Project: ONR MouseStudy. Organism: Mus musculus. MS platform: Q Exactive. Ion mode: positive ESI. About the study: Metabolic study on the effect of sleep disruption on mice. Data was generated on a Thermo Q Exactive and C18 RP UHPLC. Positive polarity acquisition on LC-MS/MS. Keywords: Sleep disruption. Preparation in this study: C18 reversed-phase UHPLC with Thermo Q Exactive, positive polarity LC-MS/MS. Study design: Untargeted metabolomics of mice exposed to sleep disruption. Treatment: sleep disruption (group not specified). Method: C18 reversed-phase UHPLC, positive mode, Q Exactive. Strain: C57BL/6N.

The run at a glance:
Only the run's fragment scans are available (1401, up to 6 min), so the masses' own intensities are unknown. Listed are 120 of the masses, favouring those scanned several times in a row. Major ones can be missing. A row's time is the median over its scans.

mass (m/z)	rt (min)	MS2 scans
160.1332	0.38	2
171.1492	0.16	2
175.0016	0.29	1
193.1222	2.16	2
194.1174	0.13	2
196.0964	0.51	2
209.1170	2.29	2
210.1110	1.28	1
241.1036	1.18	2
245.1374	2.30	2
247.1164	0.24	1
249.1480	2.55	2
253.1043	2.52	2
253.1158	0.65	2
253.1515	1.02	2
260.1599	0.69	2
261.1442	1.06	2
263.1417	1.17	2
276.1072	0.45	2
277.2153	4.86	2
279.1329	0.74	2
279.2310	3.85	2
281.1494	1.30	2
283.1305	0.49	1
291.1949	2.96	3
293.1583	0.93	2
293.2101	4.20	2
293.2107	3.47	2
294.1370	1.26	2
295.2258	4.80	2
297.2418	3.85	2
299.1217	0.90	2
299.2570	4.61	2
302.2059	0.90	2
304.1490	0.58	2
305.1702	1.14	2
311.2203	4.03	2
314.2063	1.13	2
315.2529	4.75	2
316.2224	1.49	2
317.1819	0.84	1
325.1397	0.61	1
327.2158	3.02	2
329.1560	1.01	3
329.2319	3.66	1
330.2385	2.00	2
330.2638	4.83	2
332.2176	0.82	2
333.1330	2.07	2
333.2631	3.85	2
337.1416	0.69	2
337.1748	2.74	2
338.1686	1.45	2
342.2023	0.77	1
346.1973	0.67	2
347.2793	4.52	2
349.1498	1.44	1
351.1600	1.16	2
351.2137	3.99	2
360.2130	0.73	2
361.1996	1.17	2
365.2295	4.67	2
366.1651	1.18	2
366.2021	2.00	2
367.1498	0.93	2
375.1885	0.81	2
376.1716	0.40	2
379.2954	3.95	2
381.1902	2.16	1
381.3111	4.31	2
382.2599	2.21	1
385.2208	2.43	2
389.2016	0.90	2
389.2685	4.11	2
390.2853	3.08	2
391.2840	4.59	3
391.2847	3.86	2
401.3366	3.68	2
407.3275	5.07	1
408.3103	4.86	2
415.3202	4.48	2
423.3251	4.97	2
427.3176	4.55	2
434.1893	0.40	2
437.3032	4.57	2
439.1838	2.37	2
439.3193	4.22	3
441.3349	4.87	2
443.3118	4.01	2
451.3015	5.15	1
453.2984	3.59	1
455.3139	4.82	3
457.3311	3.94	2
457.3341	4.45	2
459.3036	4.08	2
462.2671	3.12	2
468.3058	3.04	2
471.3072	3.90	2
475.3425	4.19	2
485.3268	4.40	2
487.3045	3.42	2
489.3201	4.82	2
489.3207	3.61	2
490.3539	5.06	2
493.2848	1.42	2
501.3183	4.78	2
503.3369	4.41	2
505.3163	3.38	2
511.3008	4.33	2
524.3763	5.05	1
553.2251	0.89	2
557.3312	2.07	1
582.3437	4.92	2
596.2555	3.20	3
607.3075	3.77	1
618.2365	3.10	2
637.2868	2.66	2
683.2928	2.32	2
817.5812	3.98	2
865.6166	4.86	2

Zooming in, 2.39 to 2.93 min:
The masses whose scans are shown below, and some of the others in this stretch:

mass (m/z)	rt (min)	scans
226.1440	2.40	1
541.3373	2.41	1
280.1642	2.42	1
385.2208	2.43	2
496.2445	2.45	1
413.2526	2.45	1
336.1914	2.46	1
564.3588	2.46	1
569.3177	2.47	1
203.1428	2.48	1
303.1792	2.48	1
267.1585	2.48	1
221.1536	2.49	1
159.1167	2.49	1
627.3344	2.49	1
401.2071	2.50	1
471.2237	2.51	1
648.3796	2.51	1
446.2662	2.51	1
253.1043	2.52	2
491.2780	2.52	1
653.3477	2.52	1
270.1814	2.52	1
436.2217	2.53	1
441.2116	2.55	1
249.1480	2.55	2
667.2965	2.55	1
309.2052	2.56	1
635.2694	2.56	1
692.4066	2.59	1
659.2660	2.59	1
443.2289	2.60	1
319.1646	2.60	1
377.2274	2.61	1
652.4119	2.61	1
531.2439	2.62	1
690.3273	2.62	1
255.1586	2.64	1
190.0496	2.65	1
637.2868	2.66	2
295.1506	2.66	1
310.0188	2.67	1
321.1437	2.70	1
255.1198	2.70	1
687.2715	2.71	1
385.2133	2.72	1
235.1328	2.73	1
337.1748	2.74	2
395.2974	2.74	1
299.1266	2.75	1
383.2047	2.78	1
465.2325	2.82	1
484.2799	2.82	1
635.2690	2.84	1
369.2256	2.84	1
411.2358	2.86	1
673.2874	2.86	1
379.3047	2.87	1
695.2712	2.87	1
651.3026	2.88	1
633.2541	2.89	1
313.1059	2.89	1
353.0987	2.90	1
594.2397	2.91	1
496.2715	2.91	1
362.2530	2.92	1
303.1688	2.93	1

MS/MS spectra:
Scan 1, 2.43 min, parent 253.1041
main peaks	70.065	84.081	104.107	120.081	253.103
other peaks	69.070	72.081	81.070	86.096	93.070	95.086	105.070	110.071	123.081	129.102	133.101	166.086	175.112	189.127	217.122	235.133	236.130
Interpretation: Small ions: 123.081 C8H11O+, 120.081 C8H10N+, 110.071 C5H8N3+, 104.107 C5H14NO+, 95.086 C7H11+, 93.070 C7H9+, 86.096 C5H12N+, 81.070 C6H9+, 69.070 C5H9+. No formula scored well. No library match.

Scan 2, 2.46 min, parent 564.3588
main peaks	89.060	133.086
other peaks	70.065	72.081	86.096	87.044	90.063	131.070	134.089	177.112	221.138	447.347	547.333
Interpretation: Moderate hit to dodecaethylene glycol, OCCOCCOCCOCCOCCOCCOCCOCCOCCOCCOCCOCCO; C24H50O13 as [M+NH4]+. The formula is firmer than the structure.
Peaks: 87.044 C4H7O2+ | 89.060 C4H9O2+ | 131.070 C6H11O3+ | 177.112 C8H17O4+ | 221.138 C10H21O5+ | 547.333 C24H51O13+

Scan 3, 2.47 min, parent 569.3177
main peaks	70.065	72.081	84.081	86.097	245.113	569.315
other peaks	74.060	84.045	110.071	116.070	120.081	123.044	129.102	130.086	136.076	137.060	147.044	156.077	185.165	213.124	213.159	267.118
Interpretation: Elutes with scan 2, and together they fit one molecule, C24H50O13, as [M+NH4]+ there and [M+Na]+ here. Without that clue: Small ions: 136.076 C8H10NO+, 130.086 C6H12NO2+, 123.044 C7H7O2+, 120.081 C8H10N+, 116.070 C5H10NO2+, 86.097 C5H12N+, 84.081 C5H10N+, 84.045 C4H6NO+, 74.060 C3H8NO+, 72.081 C4H10N+, 70.065 C4H8N+. No formula scored well. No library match.

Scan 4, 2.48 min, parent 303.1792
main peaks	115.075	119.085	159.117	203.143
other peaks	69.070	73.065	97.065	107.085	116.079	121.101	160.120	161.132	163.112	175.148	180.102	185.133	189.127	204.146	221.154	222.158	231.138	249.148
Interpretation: Likely formula C15H26O6 ([M+H]+, ion C15H27O6+). Estimated probability 0.75.
Peaks: 69.070 C5H9+ | 73.065 C4H9O+ | 97.065 C6H9O+ | 115.075 C6H11O2+ | 119.085 C9H11+ | 159.117 C12H15+ | 161.132 C12H17+ | 163.112 C11H15O+ | 175.148 C13H19+ | 185.133 C14H17+ | 189.127 C13H17O+ | 203.143 C14H19O+ | 221.154 C14H21O2+ | 231.138 C15H19O2+ | 249.148 C15H21O3+

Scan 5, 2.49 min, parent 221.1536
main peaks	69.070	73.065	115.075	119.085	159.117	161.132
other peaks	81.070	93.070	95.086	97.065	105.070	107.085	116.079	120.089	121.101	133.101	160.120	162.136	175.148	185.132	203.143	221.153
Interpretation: Likely formula C14H20O2 ([M+H]+, ion C14H21O2+). Estimated probability 0.90.
Peaks: 69.070 C5H9+ | 73.065 C4H9O+ | 81.070 C6H9+ | 93.070 C7H9+ | 95.086 C7H11+ | 97.065 C6H9O+ | 105.070 C8H9+ | 107.085 C8H11+ | 115.075 C6H11O2+ | 119.085 C9H11+ | 159.117 C12H15+ | 161.132 C12H17+ | 175.148 C13H19+ | 203.143 C14H19O+ | 221.153 C14H21O2+ precursor

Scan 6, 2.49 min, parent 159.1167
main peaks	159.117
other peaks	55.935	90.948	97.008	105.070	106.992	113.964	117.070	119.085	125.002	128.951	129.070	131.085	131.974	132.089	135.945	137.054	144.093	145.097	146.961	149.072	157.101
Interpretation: Best ion formula, uncertain: C12H15+. Estimated probability 0.54.
Peaks: 105.070 C8H9+ | 117.070 C9H9+ | 119.085 C9H11+ | 129.070 C10H9+ | 131.085 C10H11+ | 144.093 C11H12+• | 159.117 C12H15+ precursor

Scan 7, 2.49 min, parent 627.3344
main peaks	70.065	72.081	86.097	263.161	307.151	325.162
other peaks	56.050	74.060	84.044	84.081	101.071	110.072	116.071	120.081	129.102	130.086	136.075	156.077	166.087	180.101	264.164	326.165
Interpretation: Comes out with scan 4, and the two masses fit one molecule, C15H26O6, as [M+H]+ there and [2M+Na]+ here. Without that clue: Small ions: 120.081 C8H10N+, 116.071 C5H10NO2+, 86.097 C5H12N+, 84.081 C5H10N+, 84.044 C4H6NO+, 72.081 C4H10N+, 70.065 C4H8N+. No formula scored well. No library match.

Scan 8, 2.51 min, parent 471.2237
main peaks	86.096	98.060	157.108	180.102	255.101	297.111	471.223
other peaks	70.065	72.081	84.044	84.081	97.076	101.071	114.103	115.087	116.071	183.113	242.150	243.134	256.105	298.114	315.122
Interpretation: Small ions: 116.071 C5H10NO2+, 115.087 C5H11N2O+, 101.071 C4H9N2O+, 97.076 C5H9N2+, 86.096 C5H12N+, 84.081 C5H10N+, 84.044 C4H6NO+, 72.081 C4H10N+, 70.065 C4H8N+. Ranked ion formulas (unconfirmed): C24H31N4O6+, score 0.09. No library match.

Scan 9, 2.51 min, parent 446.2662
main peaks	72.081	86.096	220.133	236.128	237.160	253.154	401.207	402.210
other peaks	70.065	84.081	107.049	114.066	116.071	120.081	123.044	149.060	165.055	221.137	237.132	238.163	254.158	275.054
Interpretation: Best ion formula, uncertain: C24H36N3O5+. A better scan would help confirm this. Estimated probability 0.70.
Peaks: 70.065 C4H8N+ | 72.081 C4H10N+ | 84.081 C5H10N+ | 86.096 C5H12N+ | 107.049 C7H7O+ | 114.066 C4H8N3O+ | 116.071 C5H10NO2+ | 120.081 C8H10N+ | 123.044 C7H7O2+ | 149.060 C9H9O2+ | 165.055 C9H9O3+ | 220.133 C13H18NO2+ | 236.128 C13H18NO3+ | 237.160 C13H21N2O2+ | 253.154 C13H21N2O3+ | 401.207 C22H29N2O5+

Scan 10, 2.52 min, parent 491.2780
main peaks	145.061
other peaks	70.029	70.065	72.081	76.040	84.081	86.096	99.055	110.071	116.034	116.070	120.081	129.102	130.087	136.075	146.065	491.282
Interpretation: Small ions: 145.061 C5H9N2O3+, 116.070 C5H10NO2+, 86.096 C5H12N+, 84.081 C5H10N+, 72.081 C4H10N+, 70.065 C4H8N+, 70.029 C3H4NO+. No formula scored well. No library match.

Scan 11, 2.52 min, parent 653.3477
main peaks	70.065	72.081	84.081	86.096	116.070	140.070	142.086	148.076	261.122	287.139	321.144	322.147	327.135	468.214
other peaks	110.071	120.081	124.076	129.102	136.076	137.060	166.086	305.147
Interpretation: Small ions: 142.086 C7H12NO2+, 129.102 C6H13N2O+, 120.081 C8H10N+, 116.070 C5H10NO2+, 86.096 C5H12N+, 84.081 C5H10N+, 72.081 C4H10N+, 70.065 C4H8N+. No formula scored well. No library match.

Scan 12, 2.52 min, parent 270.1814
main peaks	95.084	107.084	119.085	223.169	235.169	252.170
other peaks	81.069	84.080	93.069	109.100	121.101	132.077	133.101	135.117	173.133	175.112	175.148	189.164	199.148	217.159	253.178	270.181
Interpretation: Likely formula C13H23N3O3 ([M+H]+, ion C13H24N3O3+). A better scan would help confirm this. Estimated probability 0.73.
Peaks: 119.085 C9H11+ | 132.077 C4H10N3O2+ | 135.117 C10H15+ | 175.112 C12H15O+ | 223.169 C12H21N3O+• | 235.169 C13H21N3O+• | 252.170 C13H22N3O2+ | 253.178 C13H23N3O2+• | 270.181 C13H24N3O3+ precursor

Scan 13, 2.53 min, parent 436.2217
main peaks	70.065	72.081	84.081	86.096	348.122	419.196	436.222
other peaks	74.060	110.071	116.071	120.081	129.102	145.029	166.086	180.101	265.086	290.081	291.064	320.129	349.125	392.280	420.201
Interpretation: Likely formula C25H29N3O4 ([M+H]+, ion C25H30N3O4+). Estimated probability 0.86.
Chance of each structure for C25H29N3O4 [M+H]+: Cadabicine, O=C1C=Cc2ccc(O)c(c2)Oc2ccc(cc2)C=CC(=O)NCCCNCCCCN1 22% | O=C1C=Cc2ccc(cc2)Oc2cc(ccc2O)C=CC(=O)NCCCNCCCCN1 (in silico) 6% | not listed 72%
Peaks: 70.065 C4H8N+ | 72.081 C4H10N+ | 74.060 C3H8NO+ | 84.081 C5H10N+ | 86.096 C5H12N+ | 110.071 C5H8N3+ | 116.071 C5H10NO2+ | 120.081 C8H10N+ | 129.102 C6H13N2O+ | 145.029 C9H5O2+ | 166.086 C9H12NO2+ | 180.101 C10H14NO2+ | 265.086 C17H13O3+ | 290.081 C18H12NO3+ | 320.129 C20H18NO3+ | 348.122 C21H18NO4+ | 419.196 C25H27N2O4+ | 436.222 C25H30N3O4+ precursor

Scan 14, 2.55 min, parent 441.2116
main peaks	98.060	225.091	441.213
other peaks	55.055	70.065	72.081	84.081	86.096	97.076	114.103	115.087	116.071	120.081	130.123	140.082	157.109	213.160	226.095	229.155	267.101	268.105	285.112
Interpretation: Likely formula C23H28N4O5 ([M+H]+, ion C23H29N4O5+). Estimated probability 0.77.
Chance of each structure for C23H28N4O5 [M+H]+: N=C(N)NCCCCNC(=O)C1c2cc(CCC(=O)O)ccc2OC1c1ccc(O)cc1 (in silico) 13% | N=C(N)NCCCCNC(=O)C1C(c2ccc(O)cc2)C(C(=O)O)C1c1ccc(O)cc1 (in silico) 3% | not listed 84%
Peaks: 55.055 C4H7+ | 70.065 C4H8N+ | 72.081 C4H10N+ | 84.081 C5H10N+ | 86.096 C5H12N+ | 97.076 C5H9N2+ | 98.060 C5H8NO+ | 114.103 C5H12N3+ | 115.087 C5H11N2O+ | 116.071 C5H10NO2+ | 120.081 C8H10N+ | 130.123 C7H16NO+ | 140.082 C6H10N3O+ | 157.109 C6H13N4O+ | 213.160 C11H21N2O2+ | 225.091 C15H13O2+ | 229.155 C11H21N2O3+ | 267.101 C17H15O3+ | 285.112 C17H17O4+ | 441.213 C23H29N4O5+ precursor

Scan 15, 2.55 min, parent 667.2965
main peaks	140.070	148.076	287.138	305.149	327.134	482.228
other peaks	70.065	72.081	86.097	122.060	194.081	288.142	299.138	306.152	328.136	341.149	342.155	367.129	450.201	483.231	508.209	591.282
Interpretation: Likely formula C34H42N4O10 ([M+H]+, ion C34H43N4O10+). Estimated probability 0.76.
Chance of each structure for C34H42N4O10 [M+H]+: COC(=O)C1C(=O)c2c([nH]c(CC3NC(=O)C(C)=C3CCO)c2C)C1c1[nH]c(CC2NC(=O)C(C(O)CO)=C2C)c(C)c1CCC(=O)O (in silico) 7% | Cc1c(C=O)[nH]c(Cc2[nH]c3c(c2C)C(=O)C(C(=O)O)C3c2[nH]c(CC3NC(=O)C(C(O)CO)C3C)c(C)c2CCC(=O)O)c1CCO (in silico) 3% | not listed 90%
Peaks: 70.065 C4H8N+ | 72.081 C4H10N+ | 86.097 C5H12N+ | 122.060 C7H8NO+ | 140.070 C7H10NO2+ | 148.076 C9H10NO+ | 194.081 C10H12NO3+ | 287.138 C16H19N2O3+ | 299.138 C17H19N2O3+ | 305.149 C16H21N2O4+ | 327.134 C18H19N2O4+ | 341.149 C19H21N2O4+ | 367.129 C20H19N2O5+ | 450.201 C25H28N3O5+ | 482.228 C26H32N3O6+ | 508.209 C27H30N3O7+ | 591.282 C32H39N4O7+

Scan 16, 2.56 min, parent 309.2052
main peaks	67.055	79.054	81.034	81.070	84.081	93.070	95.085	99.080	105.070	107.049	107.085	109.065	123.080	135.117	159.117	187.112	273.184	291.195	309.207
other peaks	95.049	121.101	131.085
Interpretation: Losses from the precursor: H2O to 291.195, 2 H2O to 273.184. Small ions: 159.117 C12H15+, 135.117 C10H15+, 131.085 C10H11+, 107.085 C8H11+, 105.070 C8H9+, 95.085 C7H11+, 93.070 C7H9+, 84.081 C5H10N+, 81.070 C6H9+, 81.034 C5H5O+, 79.054 C6H7+, 67.055 C5H7+. No formula scored well. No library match.

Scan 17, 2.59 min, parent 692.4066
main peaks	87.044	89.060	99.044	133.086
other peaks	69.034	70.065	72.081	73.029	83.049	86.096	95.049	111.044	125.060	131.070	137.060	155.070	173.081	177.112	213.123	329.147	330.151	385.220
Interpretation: Likely formula C30H58O16 ([M+NH4]+, ion C30H62NO16+). Estimated probability 0.95.
Peaks: 69.034 C4H5O+ | 73.029 C3H5O2+ | 83.049 C5H7O+ | 87.044 C4H7O2+ | 89.060 C4H9O2+ | 95.049 C6H7O+ | 99.044 C5H7O2+ | 111.044 C6H7O2+ | 125.060 C7H9O2+ | 131.070 C6H11O3+ | 137.060 C8H9O2+ | 155.070 C8H11O3+ | 173.081 C8H13O4+ | 177.112 C8H17O4+ | 329.147 C15H23NO7+•

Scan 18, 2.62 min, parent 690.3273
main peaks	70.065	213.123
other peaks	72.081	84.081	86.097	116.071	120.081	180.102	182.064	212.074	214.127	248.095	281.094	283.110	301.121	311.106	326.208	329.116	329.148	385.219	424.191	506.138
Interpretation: Small ions: 116.071 C5H10NO2+, 86.097 C5H12N+, 70.065 C4H8N+. No formula scored well. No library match.

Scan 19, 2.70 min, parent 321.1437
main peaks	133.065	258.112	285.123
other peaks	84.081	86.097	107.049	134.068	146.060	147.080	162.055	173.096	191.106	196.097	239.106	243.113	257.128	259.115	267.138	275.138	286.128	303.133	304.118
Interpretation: Best ion formula, uncertain: C16H21N2O5+. Estimated probability 0.78.
Peaks: 84.081 C5H10N+ | 86.097 C5H12N+ | 107.049 C7H7O+ | 133.065 C9H9O+ | 146.060 C9H8NO+ | 147.080 C10H11O+ | 162.055 C9H8NO2+ | 173.096 C12H13O+ | 191.106 C12H15O2+ | 196.097 C10H14NO3+ | 243.113 C14H15N2O2+ | 257.128 C15H17N2O2+ | 258.112 C15H16NO3+ | 275.138 C15H19N2O3+ | 285.123 C16H17N2O3+ | 303.133 C16H19N2O4+ | 304.118 C16H18NO5+

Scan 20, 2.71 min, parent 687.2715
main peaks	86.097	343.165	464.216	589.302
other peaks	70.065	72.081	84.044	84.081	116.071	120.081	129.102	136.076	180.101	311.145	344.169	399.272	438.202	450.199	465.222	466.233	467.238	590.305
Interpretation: Small ions: 120.081 C8H10N+, 116.071 C5H10NO2+, 86.097 C5H12N+, 84.081 C5H10N+, 84.044 C4H6NO+, 72.081 C4H10N+, 70.065 C4H8N+. No formula scored well. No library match.

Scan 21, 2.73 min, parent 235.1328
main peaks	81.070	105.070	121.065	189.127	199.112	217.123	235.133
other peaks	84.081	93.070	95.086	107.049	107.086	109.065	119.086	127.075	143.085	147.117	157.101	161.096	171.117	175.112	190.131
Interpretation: Ion formula C14H19O3+; adduct and structure open. Estimated probability 1.00.
Peaks: 81.070 C6H9+ | 93.070 C7H9+ | 95.086 C7H11+ | 105.070 C8H9+ | 107.049 C7H7O+ | 107.086 C8H11+ | 109.065 C7H9O+ | 119.086 C9H11+ | 121.065 C8H9O+ | 127.075 C7H11O2+ | 143.085 C11H11+ | 147.117 C11H15+ | 157.101 C12H13+ | 161.096 C11H13O+ | 171.117 C13H15+ | 175.112 C12H15O+ | 189.127 C13H17O+ | 199.112 C14H15O+ | 217.123 C14H17O2+ | 235.133 C14H19O3+ precursor

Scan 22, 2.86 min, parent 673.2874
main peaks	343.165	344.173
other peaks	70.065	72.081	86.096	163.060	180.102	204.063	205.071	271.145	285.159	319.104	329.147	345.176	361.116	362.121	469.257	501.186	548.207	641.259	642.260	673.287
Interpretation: Best ion formula, uncertain: C34H42N4NaO9+. A better scan would help confirm this. Estimated probability 0.67.
Peaks: 70.065 C4H8N+ | 86.096 C5H12N+ | 163.060 C6H11O5+ | 180.102 C10H14NO2+ | 204.063 C9H11NNaO3+ | 344.173 C20H23N3NaO+ | 641.259 C33H38N4NaO8+ | 673.287 C34H42N4NaO9+ precursor

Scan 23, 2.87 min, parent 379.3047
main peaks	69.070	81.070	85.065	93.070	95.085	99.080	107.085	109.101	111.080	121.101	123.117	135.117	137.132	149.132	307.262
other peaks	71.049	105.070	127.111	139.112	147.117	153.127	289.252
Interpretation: Small ions: 149.132 C11H17+, 147.117 C11H15+, 137.132 C10H17+, 135.117 C10H15+, 123.117 C9H15+, 109.101 C8H13+, 107.085 C8H11+, 105.070 C8H9+, 95.085 C7H11+, 93.070 C7H9+, 85.065 C5H9O+, 81.070 C6H9+, 71.049 C4H7O+, 69.070 C5H9+. No formula scored well. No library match.

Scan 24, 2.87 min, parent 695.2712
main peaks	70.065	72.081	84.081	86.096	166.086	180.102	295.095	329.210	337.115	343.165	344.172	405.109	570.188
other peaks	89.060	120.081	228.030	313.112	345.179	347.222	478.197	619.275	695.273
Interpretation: Small ions: 120.081 C8H10N+, 89.060 C4H9O2+, 86.096 C5H12N+, 84.081 C5H10N+, 72.081 C4H10N+, 70.065 C4H8N+. No formula scored well. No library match.

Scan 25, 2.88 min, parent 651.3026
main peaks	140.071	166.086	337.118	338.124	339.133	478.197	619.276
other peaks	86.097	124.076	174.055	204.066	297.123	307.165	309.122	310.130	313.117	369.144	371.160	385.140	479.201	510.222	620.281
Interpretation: Likely formula C34H42N4O9 ([M+H]+, ion C34H43N4O9+). Estimated probability 0.88.
Peaks: 86.097 C5H12N+ | 124.076 C7H10NO+ | 140.071 C7H10NO2+ | 166.086 C9H12NO2+ | 174.055 C10H8NO2+ | 204.066 C11H10NO3+ | 297.123 C17H17N2O3+ | 307.165 C16H23N2O4+ | 309.122 C18H17N2O3+ | 310.130 C15H20NO6+ | 313.117 C17H17N2O4+ | 337.118 C19H17N2O4+ | 339.133 C19H19N2O4+ | 369.144 C20H21N2O5+ | 371.160 C20H23N2O5+ | 385.140 C20H21N2O6+ | 478.197 C26H28N3O6+ | 510.222 C27H32N3O7+ | 619.276 C33H39N4O8+

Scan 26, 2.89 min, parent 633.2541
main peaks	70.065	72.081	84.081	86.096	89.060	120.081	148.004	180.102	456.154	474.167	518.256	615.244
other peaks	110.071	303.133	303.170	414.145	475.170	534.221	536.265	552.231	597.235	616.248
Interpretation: Likely formula C33H36N4O9 ([M+H]+, ion C33H37N4O9+). A better scan would help confirm this. Estimated probability 0.77.
Peaks: 70.065 C4H8N+ | 72.081 C4H10N+ | 84.081 C5H10N+ | 86.096 C5H12N+ | 110.071 C5H8N3+ | 120.081 C8H10N+ | 180.102 C10H14NO2+ | 303.133 C16H19N2O4+ | 303.170 C17H23N2O3+ | 414.145 C24H20N3O4+ | 456.154 C26H22N3O5+ | 474.167 C26H24N3O6+ | 518.256 C31H36NO6+ | 534.221 C29H32N3O7+ | 552.231 C29H34N3O8+ | 597.235 C33H33N4O7+ | 615.244 C33H35N4O8+

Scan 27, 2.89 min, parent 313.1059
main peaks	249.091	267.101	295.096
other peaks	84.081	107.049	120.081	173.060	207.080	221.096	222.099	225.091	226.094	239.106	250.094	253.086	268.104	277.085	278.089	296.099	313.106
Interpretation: Likely formula C18H16O5 ([M+H]+, ion C18H17O5+). Estimated probability 0.88.
Peaks: 107.049 C7H7O+ | 207.080 C15H11O+ | 221.096 C16H13O+ | 225.091 C15H13O2+ | 249.091 C17H13O2+ | 253.086 C16H13O3+ | 267.101 C17H15O3+ | 277.085 C18H13O3+ | 295.096 C18H15O4+ | 313.106 C18H17O5+ precursor

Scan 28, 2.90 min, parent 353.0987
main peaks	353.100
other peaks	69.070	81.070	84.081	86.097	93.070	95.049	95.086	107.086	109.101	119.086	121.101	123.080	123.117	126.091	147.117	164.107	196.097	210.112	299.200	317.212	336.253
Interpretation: Small ions: 147.117 C11H15+, 126.091 C7H12NO+, 123.117 C9H15+, 123.080 C8H11O+, 119.086 C9H11+, 109.101 C8H13+, 107.086 C8H11+, 95.086 C7H11+, 95.049 C6H7O+, 93.070 C7H9+, 86.097 C5H12N+, 84.081 C5H10N+, 81.070 C6H9+, 69.070 C5H9+. Ranked ion formulas (unconfirmed): C16H21N2O3S2+, score 0.18. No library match.

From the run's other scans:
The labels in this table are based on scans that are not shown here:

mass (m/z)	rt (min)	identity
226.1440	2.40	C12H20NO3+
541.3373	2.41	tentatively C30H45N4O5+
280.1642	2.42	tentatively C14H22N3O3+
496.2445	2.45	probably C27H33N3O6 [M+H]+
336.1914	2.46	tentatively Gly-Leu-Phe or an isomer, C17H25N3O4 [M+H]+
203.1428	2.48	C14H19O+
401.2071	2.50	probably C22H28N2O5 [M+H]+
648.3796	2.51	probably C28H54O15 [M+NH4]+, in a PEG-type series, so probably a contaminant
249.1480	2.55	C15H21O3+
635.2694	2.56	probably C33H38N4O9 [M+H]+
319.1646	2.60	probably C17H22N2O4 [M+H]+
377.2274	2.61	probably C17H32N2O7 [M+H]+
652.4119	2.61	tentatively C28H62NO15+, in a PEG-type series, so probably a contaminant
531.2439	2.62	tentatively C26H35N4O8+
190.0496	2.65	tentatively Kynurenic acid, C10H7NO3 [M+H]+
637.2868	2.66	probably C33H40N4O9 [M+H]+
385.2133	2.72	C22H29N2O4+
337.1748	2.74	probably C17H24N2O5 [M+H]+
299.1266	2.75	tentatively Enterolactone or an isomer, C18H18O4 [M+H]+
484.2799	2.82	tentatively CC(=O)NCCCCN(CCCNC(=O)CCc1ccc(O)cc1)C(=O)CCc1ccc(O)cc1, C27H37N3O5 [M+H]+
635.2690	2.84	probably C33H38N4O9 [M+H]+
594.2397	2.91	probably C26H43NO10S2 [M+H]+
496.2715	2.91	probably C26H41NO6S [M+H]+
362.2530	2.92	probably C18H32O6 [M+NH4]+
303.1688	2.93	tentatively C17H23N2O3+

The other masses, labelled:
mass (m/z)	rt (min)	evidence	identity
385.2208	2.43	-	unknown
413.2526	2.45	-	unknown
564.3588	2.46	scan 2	tentatively dodecaethylene glycol or an isomer, C24H50O13 [M+NH4]+, usually a lab contaminant
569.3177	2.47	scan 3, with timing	probably [M+Na]+ of the molecule that gives 564.3588 (tentatively dodecaethylene glycol or an isomer), usually a lab contaminant
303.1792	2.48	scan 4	probably C15H26O6 [M+H]+
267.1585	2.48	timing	probably [M+H-2H2O]+ of the molecule that gives 303.1792 (C15H26O6)
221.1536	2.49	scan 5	probably C14H20O2 [M+H]+
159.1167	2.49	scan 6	tentatively C12H15+
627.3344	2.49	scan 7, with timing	probably [2M+Na]+ of the molecule that gives 303.1792 (C15H26O6)
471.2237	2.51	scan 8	unknown
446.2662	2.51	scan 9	tentatively C24H36N3O5+
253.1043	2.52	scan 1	unknown
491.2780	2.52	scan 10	unknown
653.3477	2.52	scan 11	unknown
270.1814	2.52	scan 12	probably C13H23N3O3 [M+H]+
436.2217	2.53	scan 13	probably C25H29N3O4 [M+H]+
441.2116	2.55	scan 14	probably C23H28N4O5 [M+H]+
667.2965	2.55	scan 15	probably C34H42N4O10 [M+H]+
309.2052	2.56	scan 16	unknown
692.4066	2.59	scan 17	probably C30H58O16 [M+NH4]+, in a PEG-type series, so probably a contaminant
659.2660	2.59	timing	probably [M+Na]+ of the molecule that gives 637.2868 (C33H40N4O9)
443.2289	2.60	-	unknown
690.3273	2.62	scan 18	unknown
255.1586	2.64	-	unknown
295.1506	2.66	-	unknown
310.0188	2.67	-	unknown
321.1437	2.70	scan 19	tentatively C16H21N2O5+
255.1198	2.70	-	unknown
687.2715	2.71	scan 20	unknown
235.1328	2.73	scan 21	C14H19O3+
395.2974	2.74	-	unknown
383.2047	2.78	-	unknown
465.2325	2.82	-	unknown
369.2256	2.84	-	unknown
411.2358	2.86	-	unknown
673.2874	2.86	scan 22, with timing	probably [M+Na]+ of the molecule that gives 651.3026 (C34H42N4O9)
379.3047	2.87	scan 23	unknown
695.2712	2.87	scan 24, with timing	probably [M+2Na-H]+ of the molecule that gives 651.3026 (C34H42N4O9)
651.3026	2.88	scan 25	probably C34H42N4O9 [M+H]+
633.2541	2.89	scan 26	probably C33H36N4O9 [M+H]+
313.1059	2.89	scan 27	probably C18H16O5 [M+H]+
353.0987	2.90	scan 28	unknown

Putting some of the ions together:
- At 2.46 min, 2 masses probably come from one molecule, tentatively dodecaethylene glycol or an isomer (C24H50O13), usually a lab contaminant: 564.3588 [M+NH4]+ and 569.3177 [M+Na]+.
- At 2.48 min, 3 masses probably come from one molecule, C15H26O6: 303.1792 [M+H]+, 267.1585 [M+H-2H2O]+ and 627.3344 [2M+Na]+.
- At 2.66 min, 2 masses probably come from one molecule, C33H40N4O9: 637.2868 [M+H]+ and 659.2660 [M+Na]+.
- At 2.88 min, 3 masses probably come from one molecule, C34H42N4O9: 651.3026 [M+H]+, 673.2874 [M+Na]+ and 695.2712 [M+2Na-H]+.